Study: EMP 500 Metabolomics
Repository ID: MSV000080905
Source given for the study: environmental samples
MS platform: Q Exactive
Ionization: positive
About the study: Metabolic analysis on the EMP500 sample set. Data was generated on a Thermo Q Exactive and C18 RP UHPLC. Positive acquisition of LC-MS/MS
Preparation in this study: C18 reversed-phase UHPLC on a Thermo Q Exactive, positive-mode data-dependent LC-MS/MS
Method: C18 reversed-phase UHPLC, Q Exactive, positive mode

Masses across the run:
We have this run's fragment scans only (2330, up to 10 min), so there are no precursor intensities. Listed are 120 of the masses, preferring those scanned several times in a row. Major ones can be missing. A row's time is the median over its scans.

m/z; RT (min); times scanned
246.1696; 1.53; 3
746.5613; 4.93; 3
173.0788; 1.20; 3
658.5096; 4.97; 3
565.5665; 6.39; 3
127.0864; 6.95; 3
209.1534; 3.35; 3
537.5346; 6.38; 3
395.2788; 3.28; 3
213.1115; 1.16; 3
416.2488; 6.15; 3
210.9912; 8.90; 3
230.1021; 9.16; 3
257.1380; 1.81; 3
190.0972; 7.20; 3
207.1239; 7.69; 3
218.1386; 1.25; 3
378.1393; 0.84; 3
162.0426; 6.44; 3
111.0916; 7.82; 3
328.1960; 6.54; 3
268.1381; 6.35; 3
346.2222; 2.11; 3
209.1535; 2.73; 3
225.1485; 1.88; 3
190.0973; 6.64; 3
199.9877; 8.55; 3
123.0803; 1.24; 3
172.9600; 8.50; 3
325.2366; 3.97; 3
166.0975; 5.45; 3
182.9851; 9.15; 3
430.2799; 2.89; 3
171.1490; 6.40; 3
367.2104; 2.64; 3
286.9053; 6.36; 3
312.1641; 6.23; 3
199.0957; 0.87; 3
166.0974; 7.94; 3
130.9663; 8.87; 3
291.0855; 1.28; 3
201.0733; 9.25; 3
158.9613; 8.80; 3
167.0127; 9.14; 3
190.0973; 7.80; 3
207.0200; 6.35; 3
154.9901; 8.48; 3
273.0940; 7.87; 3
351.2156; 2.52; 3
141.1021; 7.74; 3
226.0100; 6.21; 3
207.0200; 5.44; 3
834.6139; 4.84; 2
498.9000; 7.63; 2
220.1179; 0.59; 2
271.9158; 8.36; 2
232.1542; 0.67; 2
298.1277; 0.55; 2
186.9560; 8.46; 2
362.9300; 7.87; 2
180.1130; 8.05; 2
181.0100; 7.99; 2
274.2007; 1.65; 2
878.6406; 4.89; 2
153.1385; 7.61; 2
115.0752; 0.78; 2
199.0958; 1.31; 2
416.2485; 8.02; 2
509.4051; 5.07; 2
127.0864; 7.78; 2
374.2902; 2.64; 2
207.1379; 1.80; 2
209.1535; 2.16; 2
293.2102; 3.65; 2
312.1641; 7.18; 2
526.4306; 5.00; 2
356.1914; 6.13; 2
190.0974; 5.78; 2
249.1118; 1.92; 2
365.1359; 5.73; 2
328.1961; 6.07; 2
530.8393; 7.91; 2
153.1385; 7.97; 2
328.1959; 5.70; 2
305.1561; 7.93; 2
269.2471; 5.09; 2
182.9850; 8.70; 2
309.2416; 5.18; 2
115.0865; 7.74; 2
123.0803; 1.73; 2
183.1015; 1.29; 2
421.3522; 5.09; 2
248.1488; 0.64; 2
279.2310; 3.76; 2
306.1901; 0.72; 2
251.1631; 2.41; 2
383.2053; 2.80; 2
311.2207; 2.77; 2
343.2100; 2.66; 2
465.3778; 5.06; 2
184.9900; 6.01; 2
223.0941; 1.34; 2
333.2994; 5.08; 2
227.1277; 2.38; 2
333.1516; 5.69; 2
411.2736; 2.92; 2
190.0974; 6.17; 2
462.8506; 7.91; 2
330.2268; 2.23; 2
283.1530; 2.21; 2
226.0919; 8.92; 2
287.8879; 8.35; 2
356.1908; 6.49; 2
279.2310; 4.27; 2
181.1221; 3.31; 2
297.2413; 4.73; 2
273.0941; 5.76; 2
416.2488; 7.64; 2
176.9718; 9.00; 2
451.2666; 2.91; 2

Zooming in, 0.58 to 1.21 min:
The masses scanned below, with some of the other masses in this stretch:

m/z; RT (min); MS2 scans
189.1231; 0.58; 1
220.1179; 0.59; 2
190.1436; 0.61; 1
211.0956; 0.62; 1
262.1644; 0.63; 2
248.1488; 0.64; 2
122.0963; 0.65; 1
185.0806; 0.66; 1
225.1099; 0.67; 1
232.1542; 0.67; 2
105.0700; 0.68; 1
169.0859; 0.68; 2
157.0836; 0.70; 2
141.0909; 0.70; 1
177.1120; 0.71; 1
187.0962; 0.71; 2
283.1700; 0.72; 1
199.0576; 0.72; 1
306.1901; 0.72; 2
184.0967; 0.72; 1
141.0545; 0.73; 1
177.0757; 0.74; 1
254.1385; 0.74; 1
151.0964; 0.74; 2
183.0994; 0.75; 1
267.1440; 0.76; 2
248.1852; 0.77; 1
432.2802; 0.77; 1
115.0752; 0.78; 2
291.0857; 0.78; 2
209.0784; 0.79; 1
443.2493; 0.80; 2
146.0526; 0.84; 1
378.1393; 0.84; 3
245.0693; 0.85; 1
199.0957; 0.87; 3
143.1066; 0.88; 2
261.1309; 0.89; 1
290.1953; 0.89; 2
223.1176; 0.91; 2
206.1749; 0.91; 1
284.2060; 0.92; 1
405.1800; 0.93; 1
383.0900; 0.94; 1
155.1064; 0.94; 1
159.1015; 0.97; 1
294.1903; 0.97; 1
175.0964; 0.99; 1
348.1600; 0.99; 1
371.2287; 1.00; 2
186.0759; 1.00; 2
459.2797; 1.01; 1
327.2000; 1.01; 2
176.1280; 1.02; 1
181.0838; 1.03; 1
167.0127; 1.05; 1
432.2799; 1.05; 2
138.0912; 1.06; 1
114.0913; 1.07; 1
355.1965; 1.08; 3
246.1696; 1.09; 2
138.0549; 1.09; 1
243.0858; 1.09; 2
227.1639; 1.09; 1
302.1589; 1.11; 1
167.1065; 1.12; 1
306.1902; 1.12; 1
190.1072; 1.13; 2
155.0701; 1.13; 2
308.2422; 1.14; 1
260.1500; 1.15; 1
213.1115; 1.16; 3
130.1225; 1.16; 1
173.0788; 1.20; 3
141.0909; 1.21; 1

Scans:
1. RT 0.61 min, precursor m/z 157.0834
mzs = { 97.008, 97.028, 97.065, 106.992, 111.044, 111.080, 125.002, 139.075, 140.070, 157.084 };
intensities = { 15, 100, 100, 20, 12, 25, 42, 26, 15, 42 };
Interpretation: Ion formula probably C6H14NaO3+. A better scan would help confirm this.

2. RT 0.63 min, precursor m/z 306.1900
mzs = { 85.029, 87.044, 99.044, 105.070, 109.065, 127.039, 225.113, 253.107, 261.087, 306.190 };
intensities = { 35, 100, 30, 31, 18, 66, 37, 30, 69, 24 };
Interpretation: Ion formula probably C14H28NO6+. (p = 0.68).
Peak assignments:
- 306.190 C14H28NO6+ (precursor)
- 225.113 C12H17O4+
- 127.039 C6H7O3+
- 109.065 C7H9O+
- 105.070 C8H9+
- 99.044 C5H7O2+
- 87.044 C4H7O2+
- 85.029 C4H5O2+
Structure candidates for C14H27NO6 [M+H]+, most likely first:
- amiprilose, CN(C)CCCOC1C(C(O)CO)OC2OC(C)(C)OC21: 23%
- other: 77%

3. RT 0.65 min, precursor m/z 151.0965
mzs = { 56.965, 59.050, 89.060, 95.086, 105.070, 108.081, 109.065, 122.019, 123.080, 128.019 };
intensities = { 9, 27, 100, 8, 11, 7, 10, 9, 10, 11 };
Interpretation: Likely formula C6H14O4 ([M+H]+, ion C6H15O4+). (p = 0.90).
Peak assignments:
- 89.060 C4H9O2+ (loss of C2H6O2)
- 59.050 C3H7O+ (loss of C3H8O3)
Structure candidates for C6H14O4 [M+H]+, most likely first:
- Triethylene glycol, OCCOCCOCCO: 47%
- 1-methoxy-3-(methoxymethoxy)propan-2-ol, COCOCC(O)COC: 4%
- other: 49%

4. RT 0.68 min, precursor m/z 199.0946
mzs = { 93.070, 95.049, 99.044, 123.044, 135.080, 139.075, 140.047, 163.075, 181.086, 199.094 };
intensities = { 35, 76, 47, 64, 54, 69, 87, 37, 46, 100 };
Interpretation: Fragments with one fitting formula: 135.080 C9H11O+, 123.044 C7H7O2+, 99.044 C5H7O2+, 95.049 C6H7O+, 93.070 C7H9+.

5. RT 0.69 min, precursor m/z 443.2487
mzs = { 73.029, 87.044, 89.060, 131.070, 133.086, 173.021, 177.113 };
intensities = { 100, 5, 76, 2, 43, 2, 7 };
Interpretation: Likely formula C19H38O11 ([M+H]+, ion C19H39O11+). (p = 0.76).
Peak assignments:
- 177.113 C8H17O4+
- 133.086 C6H13O3+
- 89.060 C4H9O2+
- 87.044 C4H7O2+
- 73.029 C3H5O2+
Structure candidates for C19H38O11 [M+H]+, most likely first:
- O=COCCOCCOCCOCCOCCOCCOCCOCCOCCO (in silico): 17%
- O=C(O)CCOCCOCCOCCOCCOCCOCCOCCOCCO: 5%
- other: 78%

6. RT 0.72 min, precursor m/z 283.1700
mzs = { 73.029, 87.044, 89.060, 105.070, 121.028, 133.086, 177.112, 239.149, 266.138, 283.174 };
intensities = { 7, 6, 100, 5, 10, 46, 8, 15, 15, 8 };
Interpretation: Fragments with one fitting formula: 133.086 C6H13O3+, 105.070 C8H9+, 89.060 C4H9O2+, 87.044 C4H7O2+, 73.029 C3H5O2+. Commonly read as 133.086 (polyethylene glycol unit), 89.060 (polyethylene glycol unit), though other structures fit.

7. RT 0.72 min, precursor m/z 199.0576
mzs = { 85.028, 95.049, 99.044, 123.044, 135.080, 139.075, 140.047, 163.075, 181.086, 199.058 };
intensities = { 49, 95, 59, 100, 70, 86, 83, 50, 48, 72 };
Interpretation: Ion formula probably C7H12NaO5+. (p = 0.65).
Peak assignments:
- 199.058 C7H12NaO5+ (precursor)
- 140.047 C7H8O3+•
- 123.044 C7H7O2+
- 99.044 C5H7O2+
- 95.049 C6H7O+
- 85.028 C4H5O2+

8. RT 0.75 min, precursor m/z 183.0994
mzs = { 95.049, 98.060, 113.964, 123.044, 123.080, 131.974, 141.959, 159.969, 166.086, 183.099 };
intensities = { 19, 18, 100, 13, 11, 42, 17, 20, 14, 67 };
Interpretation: Fragments with one fitting formula: 123.044 C7H7O2+.

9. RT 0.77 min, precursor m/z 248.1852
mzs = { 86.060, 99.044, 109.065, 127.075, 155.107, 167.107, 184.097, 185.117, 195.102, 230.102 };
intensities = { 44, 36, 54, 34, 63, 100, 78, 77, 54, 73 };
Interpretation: Ion formula probably C12H26NO4+. (p = 0.78).
Peak assignments:
- 185.117 C10H17O3+
- 167.107 C10H15O2+
- 155.107 C9H15O2+
- 127.075 C7H11O2+
- 109.065 C7H9O+
- 99.044 C5H7O2+

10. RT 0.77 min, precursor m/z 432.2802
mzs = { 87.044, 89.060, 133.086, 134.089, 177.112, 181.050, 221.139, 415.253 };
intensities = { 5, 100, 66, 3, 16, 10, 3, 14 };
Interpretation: [M+NH4]+ of C18H38O10, probably Nonaethylene glycol, OCCOCCOCCOCCOCCOCCOCCOCCOCCO. (p = 0.88). Likely class: Organooxygen compounds.
Peak assignments:
- 415.253 C18H39O10+ (loss of NH3)
- 181.050 C9H9O4+
- 177.112 C8H17O4+
- 133.086 C6H13O3+
- 89.060 C4H9O2+
- 87.044 C4H7O2+
Structure candidates for C18H38O10 [M+NH4]+, most likely first:
- Nonaethylene glycol, OCCOCCOCCOCCOCCOCCOCCOCCOCCO: 88%
- other: 12%

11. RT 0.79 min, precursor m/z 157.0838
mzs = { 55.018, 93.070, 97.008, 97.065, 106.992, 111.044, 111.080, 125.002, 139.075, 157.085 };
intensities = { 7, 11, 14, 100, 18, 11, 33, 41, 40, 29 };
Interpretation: Ion formula probably C6H14NaO3+. A better scan would help confirm this.

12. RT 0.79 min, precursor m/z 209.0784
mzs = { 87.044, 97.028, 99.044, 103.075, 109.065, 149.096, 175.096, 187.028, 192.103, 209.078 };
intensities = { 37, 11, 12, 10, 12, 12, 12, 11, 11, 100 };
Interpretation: Likely formula C9H14O4 ([M+Na]+, ion C9H14NaO4+). (p = 0.76).
Peak assignments:
- 209.078 C9H14NaO4+ (precursor)
- 109.065 C7H9O+
- 103.075 C5H11O2+
- 99.044 C5H7O2+
- 97.028 C5H5O2+
- 87.044 C4H7O2+

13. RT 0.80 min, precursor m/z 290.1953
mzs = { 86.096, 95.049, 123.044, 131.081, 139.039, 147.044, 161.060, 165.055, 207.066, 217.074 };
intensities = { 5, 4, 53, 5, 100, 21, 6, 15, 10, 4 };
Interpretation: Ion formula probably C14H28NO5+. This spectrum alone may not be enough to confirm it. (p = 0.62).
Peak assignments:
- 147.044 C9H7O2+
- 139.039 C7H7O3+
- 123.044 C7H7O2+
- 95.049 C6H7O+
- 86.096 C5H12N+

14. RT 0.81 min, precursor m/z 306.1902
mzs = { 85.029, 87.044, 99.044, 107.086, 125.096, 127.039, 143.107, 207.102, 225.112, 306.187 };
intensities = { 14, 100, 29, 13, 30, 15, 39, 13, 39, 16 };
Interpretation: Likely formula C14H24O6 ([M+NH4]+, ion C14H28NO6+). (p = 0.80).
Peak assignments:
- 225.112 C12H17O4+
- 207.102 C12H15O3+
- 143.107 C8H15O2+
- 127.039 C6H7O3+
- 125.096 C8H13O+
- 107.086 C8H11+
- 99.044 C5H7O2+
- 87.044 C4H7O2+
- 85.029 C4H5O2+

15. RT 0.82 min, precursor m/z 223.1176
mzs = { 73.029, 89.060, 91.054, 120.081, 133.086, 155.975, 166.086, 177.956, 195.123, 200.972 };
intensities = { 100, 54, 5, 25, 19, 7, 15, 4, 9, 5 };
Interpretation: Tentative formulas, best first: C9H19O6+, score 0.35. Fragments with one fitting formula: 133.086 C6H13O3+, 120.081 C8H10N+, 89.060 C4H9O2+, 73.029 C3H5O2+. Commonly read as 133.086 (polyethylene glycol unit), 120.081 (phenylalanine immonium), 89.060 (polyethylene glycol unit), though other structures fit.

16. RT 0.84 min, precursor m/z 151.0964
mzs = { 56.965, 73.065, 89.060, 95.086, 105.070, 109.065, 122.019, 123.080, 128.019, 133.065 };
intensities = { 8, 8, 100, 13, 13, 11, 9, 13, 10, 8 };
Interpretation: Tentatively Triethylene glycol, OCCOCCOCCO (C6H14O4, [M+H]+). (p = 0.55). Likely class: Organooxygen compounds.
Peak assignments:
- 89.060 C4H9O2+ (loss of C2H6O2)
- 73.065 C4H9O+ (loss of C2H6O3)
Structure candidates for C6H14O4 [M+H]+, most likely first:
- Triethylene glycol, OCCOCCOCCO: 55%
- other: 45%

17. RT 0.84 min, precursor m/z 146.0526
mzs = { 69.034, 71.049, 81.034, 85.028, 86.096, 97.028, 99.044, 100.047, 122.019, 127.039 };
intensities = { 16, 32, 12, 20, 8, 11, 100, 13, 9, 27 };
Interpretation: Composition C6H9O4+; not identified further. The selected precursor is its M+1 isotope peak. (p = 0.98)

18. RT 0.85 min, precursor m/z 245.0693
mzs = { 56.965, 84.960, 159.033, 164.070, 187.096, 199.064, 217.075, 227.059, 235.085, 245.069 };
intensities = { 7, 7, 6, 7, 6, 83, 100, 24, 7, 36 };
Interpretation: Likely metal adduct ion. (p = 0.85)

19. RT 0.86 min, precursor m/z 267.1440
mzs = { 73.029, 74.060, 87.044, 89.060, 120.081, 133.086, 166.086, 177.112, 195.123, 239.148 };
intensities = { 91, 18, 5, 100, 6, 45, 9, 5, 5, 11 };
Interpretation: Likely formula C11H22O7 ([M+H]+, ion C11H23O7+). (p = 0.80).
Peak assignments:
- 239.148 C10H23O6+ (loss of CO)
- 195.123 C8H19O5+ (loss of C3H4O2)
- 177.112 C8H17O4+ (loss of C3H6O3)
- 133.086 C6H13O3+
- 89.060 C4H9O2+
- 87.044 C4H7O2+
- 73.029 C3H5O2+
Structure candidates for C11H22O7 [M+H]+, most likely first:
- O=COCCOCCOCCOCCOCCO (in silico): 19%
- other: 81%

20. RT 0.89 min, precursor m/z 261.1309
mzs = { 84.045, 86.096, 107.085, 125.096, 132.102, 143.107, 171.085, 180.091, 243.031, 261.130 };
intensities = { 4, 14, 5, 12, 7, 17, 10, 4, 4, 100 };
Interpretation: Fragments with one fitting formula: 132.102 C6H14NO2+, 125.096 C8H13O+, 107.085 C8H11+, 86.096 C5H12N+, 84.045 C4H6NO+. Commonly read as 86.096 (leucine or isoleucine immonium), 84.045 (glutamate or glutamine fragment), though other structures fit.

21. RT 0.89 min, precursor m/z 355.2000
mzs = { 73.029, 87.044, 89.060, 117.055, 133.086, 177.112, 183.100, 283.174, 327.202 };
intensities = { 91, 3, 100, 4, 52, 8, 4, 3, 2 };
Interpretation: Tentative formulas, best first: C17H33NaO4P+, score 0.15. Fragments with one fitting formula: 133.086 C6H13O3+, 89.060 C4H9O2+, 73.029 C3H5O2+. Commonly read as 133.086 (polyethylene glycol unit), 89.060 (polyethylene glycol unit), though other structures fit.

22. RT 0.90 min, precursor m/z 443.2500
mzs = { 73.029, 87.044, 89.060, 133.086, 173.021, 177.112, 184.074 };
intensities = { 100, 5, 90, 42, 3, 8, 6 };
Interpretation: Likely formula C19H38O11 ([M+H]+, ion C19H39O11+). (p = 0.76).
Peak assignments:
- 177.112 C8H17O4+
- 133.086 C6H13O3+
- 89.060 C4H9O2+
- 87.044 C4H7O2+
- 73.029 C3H5O2+
Structure candidates for C19H38O11 [M+H]+, most likely first:
- O=COCCOCCOCCOCCOCCOCCOCCOCCOCCO (in silico): 17%
- O=C(O)CCOCCOCCOCCOCCOCCOCCOCCOCCO: 5%
- other: 78%

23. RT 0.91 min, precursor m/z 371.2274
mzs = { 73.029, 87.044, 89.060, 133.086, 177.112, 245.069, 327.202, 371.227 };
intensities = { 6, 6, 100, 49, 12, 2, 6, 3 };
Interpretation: [M+H]+ of C16H34O9, probably Octaethylene glycol, OCCOCCOCCOCCOCCOCCOCCOCCO. (p = 0.73). Likely class: Organooxygen compounds.
Peak assignments:
- 371.227 C16H35O9+ (precursor)
- 327.202 C14H31O8+ (loss of C2H4O)
- 177.112 C8H17O4+
- 133.086 C6H13O3+
- 89.060 C4H9O2+
- 87.044 C4H7O2+
- 73.029 C3H5O2+
Structure candidates for C16H34O9 [M+H]+, most likely first:
- Octaethylene glycol, OCCOCCOCCOCCOCCOCCOCCOCCO: 73%
- other: 27%

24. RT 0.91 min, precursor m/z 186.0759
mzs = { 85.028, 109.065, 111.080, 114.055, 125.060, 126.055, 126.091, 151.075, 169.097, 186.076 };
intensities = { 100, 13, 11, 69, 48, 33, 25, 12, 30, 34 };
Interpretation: Ion formula probably C8H12NO4+. (p = 0.81).
Peak assignments:
- 186.076 C8H12NO4+ (precursor)
- 126.055 C6H8NO2+ (loss of C2H4O2)
- 125.060 C7H9O2+ (loss of CH3NO2)
- 114.055 C5H8NO2+ (loss of C3H4O2)
- 111.080 C7H11O+ (loss of CHNO3)
- 109.065 C7H9O+ (loss of CH3NO3)
- 85.028 C4H5O2+

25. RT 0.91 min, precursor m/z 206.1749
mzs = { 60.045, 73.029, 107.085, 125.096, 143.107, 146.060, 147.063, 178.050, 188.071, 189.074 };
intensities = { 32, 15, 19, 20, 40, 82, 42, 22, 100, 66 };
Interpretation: Ion formula probably C10H24NO3+. A better scan would help confirm this. Some main peaks are unassigned, so the spectrum may be mixed.

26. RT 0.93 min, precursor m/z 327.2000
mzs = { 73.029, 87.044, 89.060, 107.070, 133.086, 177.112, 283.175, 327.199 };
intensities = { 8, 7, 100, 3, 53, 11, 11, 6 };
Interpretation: [M+H]+ of C14H30O8, probably heptaethylene glycol, OCCOCCOCCOCCOCCOCCOCCO. (p = 0.74). Likely class: Organooxygen compounds.
Peak assignments:
- 327.199 C14H31O8+ (precursor)
- 283.175 C12H27O7+ (loss of C2H4O)
- 177.112 C8H17O4+
- 133.086 C6H13O3+
- 89.060 C4H9O2+
- 87.044 C4H7O2+
- 73.029 C3H5O2+
Structure candidates for C14H30O8 [M+H]+, most likely first:
- heptaethylene glycol, OCCOCCOCCOCCOCCOCCOCCO: 74%
- other: 26%

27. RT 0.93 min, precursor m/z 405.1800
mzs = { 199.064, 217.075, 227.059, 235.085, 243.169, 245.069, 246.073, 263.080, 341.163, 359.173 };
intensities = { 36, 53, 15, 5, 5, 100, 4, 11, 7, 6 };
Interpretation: Tentative formulas, best first: C16H29N4O6S+, score 0.25.

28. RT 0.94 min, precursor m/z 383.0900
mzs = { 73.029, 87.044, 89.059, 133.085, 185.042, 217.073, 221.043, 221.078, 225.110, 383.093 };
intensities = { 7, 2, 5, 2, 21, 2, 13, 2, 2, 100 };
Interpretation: Fragments with one fitting formula: 89.059 C4H9O2+, 87.044 C4H7O2+, 73.029 C3H5O2+. Commonly read as 89.059 (polyethylene glycol unit), though other structures fit.

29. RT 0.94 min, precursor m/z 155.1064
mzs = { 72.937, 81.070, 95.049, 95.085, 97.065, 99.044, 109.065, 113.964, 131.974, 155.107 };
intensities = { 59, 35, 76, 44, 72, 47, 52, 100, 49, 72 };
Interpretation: Likely formula C9H14O2 ([M+H]+, ion C9H15O2+). (p = 0.88).
Peak assignments:
- 155.107 C9H15O2+ (precursor)
- 109.065 C7H9O+ (loss of C2H6O)
- 99.044 C5H7O2+ (loss of C4H8)
- 97.065 C6H9O+ (loss of C3H6O)
- 95.085 C7H11+ (loss of C2H4O2)
- 95.049 C6H7O+ (loss of C3H8O)
- 81.070 C6H9+ (loss of C3H6O2)

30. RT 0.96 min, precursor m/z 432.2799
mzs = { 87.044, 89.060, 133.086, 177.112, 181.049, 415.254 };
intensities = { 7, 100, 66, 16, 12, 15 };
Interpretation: [M+NH4]+ of C18H38O10, probably Nonaethylene glycol, OCCOCCOCCOCCOCCOCCOCCOCCOCCO. (p = 0.88). Likely class: Organooxygen compounds.
Peak assignments:
- 415.254 C18H39O10+ (loss of NH3)
- 181.049 C9H9O4+
- 177.112 C8H17O4+
- 133.086 C6H13O3+
- 89.060 C4H9O2+
- 87.044 C4H7O2+
Structure candidates for C18H38O10 [M+NH4]+, most likely first:
- Nonaethylene glycol, OCCOCCOCCOCCOCCOCCOCCOCCOCCO: 88%
- other: 12%

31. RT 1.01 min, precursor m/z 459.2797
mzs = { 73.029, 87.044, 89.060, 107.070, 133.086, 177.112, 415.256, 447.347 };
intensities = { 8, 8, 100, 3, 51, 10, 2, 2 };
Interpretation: Tentatively decaethylene glycol, OCCOCCOCCOCCOCCOCCOCCOCCOCCOCCO (C20H42O11, [M+H]+). (p = 0.67).
Peak assignments:
- 177.112 C8H17O4+
- 133.086 C6H13O3+
- 89.060 C4H9O2+
- 87.044 C4H7O2+
- 73.029 C3H5O2+
Structure candidates for C20H42O11 [M+H]+, most likely first:
- decaethylene glycol, OCCOCCOCCOCCOCCOCCOCCOCCOCCOCCO: 67%
- other: 33%

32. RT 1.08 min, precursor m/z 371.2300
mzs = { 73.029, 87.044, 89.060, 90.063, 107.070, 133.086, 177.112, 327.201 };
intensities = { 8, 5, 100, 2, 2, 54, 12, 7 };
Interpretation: [M+H]+ of C16H34O9; probably Octaethylene glycol, OCCOCCOCCOCCOCCOCCOCCOCCO or a near isomer. (p = 0.77).
Peak assignments:
- 327.201 C14H31O8+ (loss of C2H4O)
- 177.112 C8H17O4+
- 133.086 C6H13O3+
- 89.060 C4H9O2+
- 87.044 C4H7O2+
- 73.029 C3H5O2+
Structure candidates for C16H34O9 [M+H]+, most likely first:
- Octaethylene glycol, OCCOCCOCCOCCOCCOCCOCCOCCO: 46%
- other: 54%

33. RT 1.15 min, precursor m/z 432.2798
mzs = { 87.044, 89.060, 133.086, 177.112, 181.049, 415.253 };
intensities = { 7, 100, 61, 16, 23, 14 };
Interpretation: [M+NH4]+ of C18H38O10, probably Nonaethylene glycol, OCCOCCOCCOCCOCCOCCOCCOCCOCCO. (p = 0.87).
Peak assignments:
- 415.253 C18H39O10+ (loss of NH3)
- 181.049 C9H9O4+
- 177.112 C8H17O4+
- 133.086 C6H13O3+
- 89.060 C4H9O2+
- 87.044 C4H7O2+
Structure candidates for C18H38O10 [M+NH4]+, most likely first:
- Nonaethylene glycol, OCCOCCOCCOCCOCCOCCOCCOCCOCCO: 87%
- other: 13%

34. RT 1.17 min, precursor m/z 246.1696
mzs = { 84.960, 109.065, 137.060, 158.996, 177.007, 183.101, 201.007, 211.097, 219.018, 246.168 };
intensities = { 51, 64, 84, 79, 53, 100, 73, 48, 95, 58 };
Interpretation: Composition C12H24NO4+; not identified further.

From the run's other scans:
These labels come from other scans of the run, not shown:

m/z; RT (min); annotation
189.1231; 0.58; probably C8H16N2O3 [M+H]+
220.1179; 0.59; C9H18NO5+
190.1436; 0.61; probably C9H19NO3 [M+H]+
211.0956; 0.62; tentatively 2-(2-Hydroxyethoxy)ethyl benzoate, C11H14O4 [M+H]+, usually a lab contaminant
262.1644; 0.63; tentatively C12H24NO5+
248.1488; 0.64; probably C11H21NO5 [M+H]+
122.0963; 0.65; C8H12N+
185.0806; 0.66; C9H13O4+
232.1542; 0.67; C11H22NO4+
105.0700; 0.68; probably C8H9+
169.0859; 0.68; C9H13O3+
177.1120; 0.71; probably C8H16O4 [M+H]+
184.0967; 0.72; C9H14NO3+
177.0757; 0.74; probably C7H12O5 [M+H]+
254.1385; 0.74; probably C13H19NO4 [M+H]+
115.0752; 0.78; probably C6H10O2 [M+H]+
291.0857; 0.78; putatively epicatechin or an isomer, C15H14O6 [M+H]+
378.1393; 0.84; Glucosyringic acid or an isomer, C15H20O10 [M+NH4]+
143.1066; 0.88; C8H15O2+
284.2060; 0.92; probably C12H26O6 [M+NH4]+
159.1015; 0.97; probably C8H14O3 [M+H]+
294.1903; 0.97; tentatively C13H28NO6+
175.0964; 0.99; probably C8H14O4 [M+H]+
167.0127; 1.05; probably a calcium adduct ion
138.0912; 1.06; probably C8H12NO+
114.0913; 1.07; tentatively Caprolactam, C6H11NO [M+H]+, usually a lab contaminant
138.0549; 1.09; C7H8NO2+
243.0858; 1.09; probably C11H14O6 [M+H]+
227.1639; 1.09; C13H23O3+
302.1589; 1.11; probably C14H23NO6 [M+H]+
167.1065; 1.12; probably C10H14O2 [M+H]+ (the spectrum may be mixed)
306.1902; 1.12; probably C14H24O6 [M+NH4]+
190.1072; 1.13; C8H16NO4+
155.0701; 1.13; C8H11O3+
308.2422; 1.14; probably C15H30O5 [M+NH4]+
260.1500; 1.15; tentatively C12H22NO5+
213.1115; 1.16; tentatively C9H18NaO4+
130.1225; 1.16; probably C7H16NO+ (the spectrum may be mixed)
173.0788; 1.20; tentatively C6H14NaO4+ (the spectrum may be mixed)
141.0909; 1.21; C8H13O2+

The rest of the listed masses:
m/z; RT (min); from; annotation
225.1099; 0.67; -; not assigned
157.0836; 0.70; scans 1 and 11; tentatively C6H14NaO3+
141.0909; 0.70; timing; probably [M+H-2H2O]+ of the molecule that gives 177.1120 (C8H16O4)
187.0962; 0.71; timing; probably [M+H]+ of the molecule that gives 209.0784 (C9H14O4)
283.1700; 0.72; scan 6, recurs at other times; not assigned (perhaps background, or a peak's tail)
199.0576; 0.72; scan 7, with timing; probably [M+Na]+ of the molecule that gives 177.0757 (C7H12O5)
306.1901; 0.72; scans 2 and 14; probably C14H24O6 [M+NH4]+
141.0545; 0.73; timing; probably [M+H-2H2O]+ of the molecule that gives 177.0757 (C7H12O5)
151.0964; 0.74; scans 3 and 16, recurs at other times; tentatively Triethylene glycol, C6H14O4 [M+H]+, usually a lab contaminant (perhaps background, or a peak's tail)
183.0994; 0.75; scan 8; not assigned
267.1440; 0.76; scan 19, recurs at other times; probably C11H22O7 [M+H]+ (perhaps background, or a peak's tail)
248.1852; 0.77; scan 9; tentatively C12H26NO4+
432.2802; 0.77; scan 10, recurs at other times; likely Nonaethylene glycol, C18H38O10 [M+NH4]+, usually a lab contaminant (perhaps background, or a peak's tail)
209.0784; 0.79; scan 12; probably C9H14O4 [M+Na]+
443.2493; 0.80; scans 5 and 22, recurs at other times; probably C19H38O11 [M+H]+ (perhaps background, or a peak's tail)
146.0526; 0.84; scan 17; perhaps an isotope peak of C6H9O4+
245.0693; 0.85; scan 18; probably a metal adduct ion
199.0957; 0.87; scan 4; not assigned
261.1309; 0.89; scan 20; not assigned
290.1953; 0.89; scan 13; tentatively C14H28NO5+
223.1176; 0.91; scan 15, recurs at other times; not assigned (perhaps background, or a peak's tail)
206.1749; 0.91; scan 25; tentatively C10H24NO3+ (the spectrum may be mixed)
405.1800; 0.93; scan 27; not assigned
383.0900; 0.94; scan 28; not assigned
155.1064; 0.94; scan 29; probably C9H14O2 [M+H]+
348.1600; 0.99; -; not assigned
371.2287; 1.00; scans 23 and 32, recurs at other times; likely Octaethylene glycol, C16H34O9 [M+H]+, usually a lab contaminant (perhaps background, or a peak's tail)
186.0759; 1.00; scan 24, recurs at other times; tentatively C8H12NO4+ (perhaps background, or a peak's tail)
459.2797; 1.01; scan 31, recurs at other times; tentatively decaethylene glycol, C20H42O11 [M+H]+, usually a lab contaminant (perhaps background, or a peak's tail)
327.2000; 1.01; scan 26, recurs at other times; likely heptaethylene glycol, C14H30O8 [M+H]+, usually a lab contaminant (perhaps background, or a peak's tail)
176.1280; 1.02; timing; probably [M+NH4]+ of the molecule that gives 159.1015 (C8H14O3)
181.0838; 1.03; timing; probably [M+Na]+ of the molecule that gives 159.1015 (C8H14O3)
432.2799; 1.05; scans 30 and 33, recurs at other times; likely Nonaethylene glycol, C18H38O10 [M+NH4]+, usually a lab contaminant (perhaps background, or a peak's tail)
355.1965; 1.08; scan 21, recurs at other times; not assigned (perhaps background, or a peak's tail)
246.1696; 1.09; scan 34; probably C12H24NO4+

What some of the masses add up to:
- At 0.71 min, 2 masses probably come from one molecule, C8H16O4: 177.1120 [M+H]+ and 141.0909 [M+H-2H2O]+.
- At 0.74 min, 3 masses probably come from one molecule, C7H12O5: 177.0757 [M+H]+, 199.0576 [M+Na]+ and 141.0545 [M+H-2H2O]+.
- At 0.79 min, 2 masses probably come from one molecule, C9H14O4: 209.0784 [M+Na]+ and 187.0962 [M+H]+.
- At 0.97 min, 3 masses probably come from one molecule, C8H14O3: 159.1015 [M+H]+, 181.0838 [M+Na]+ and 176.1280 [M+NH4]+.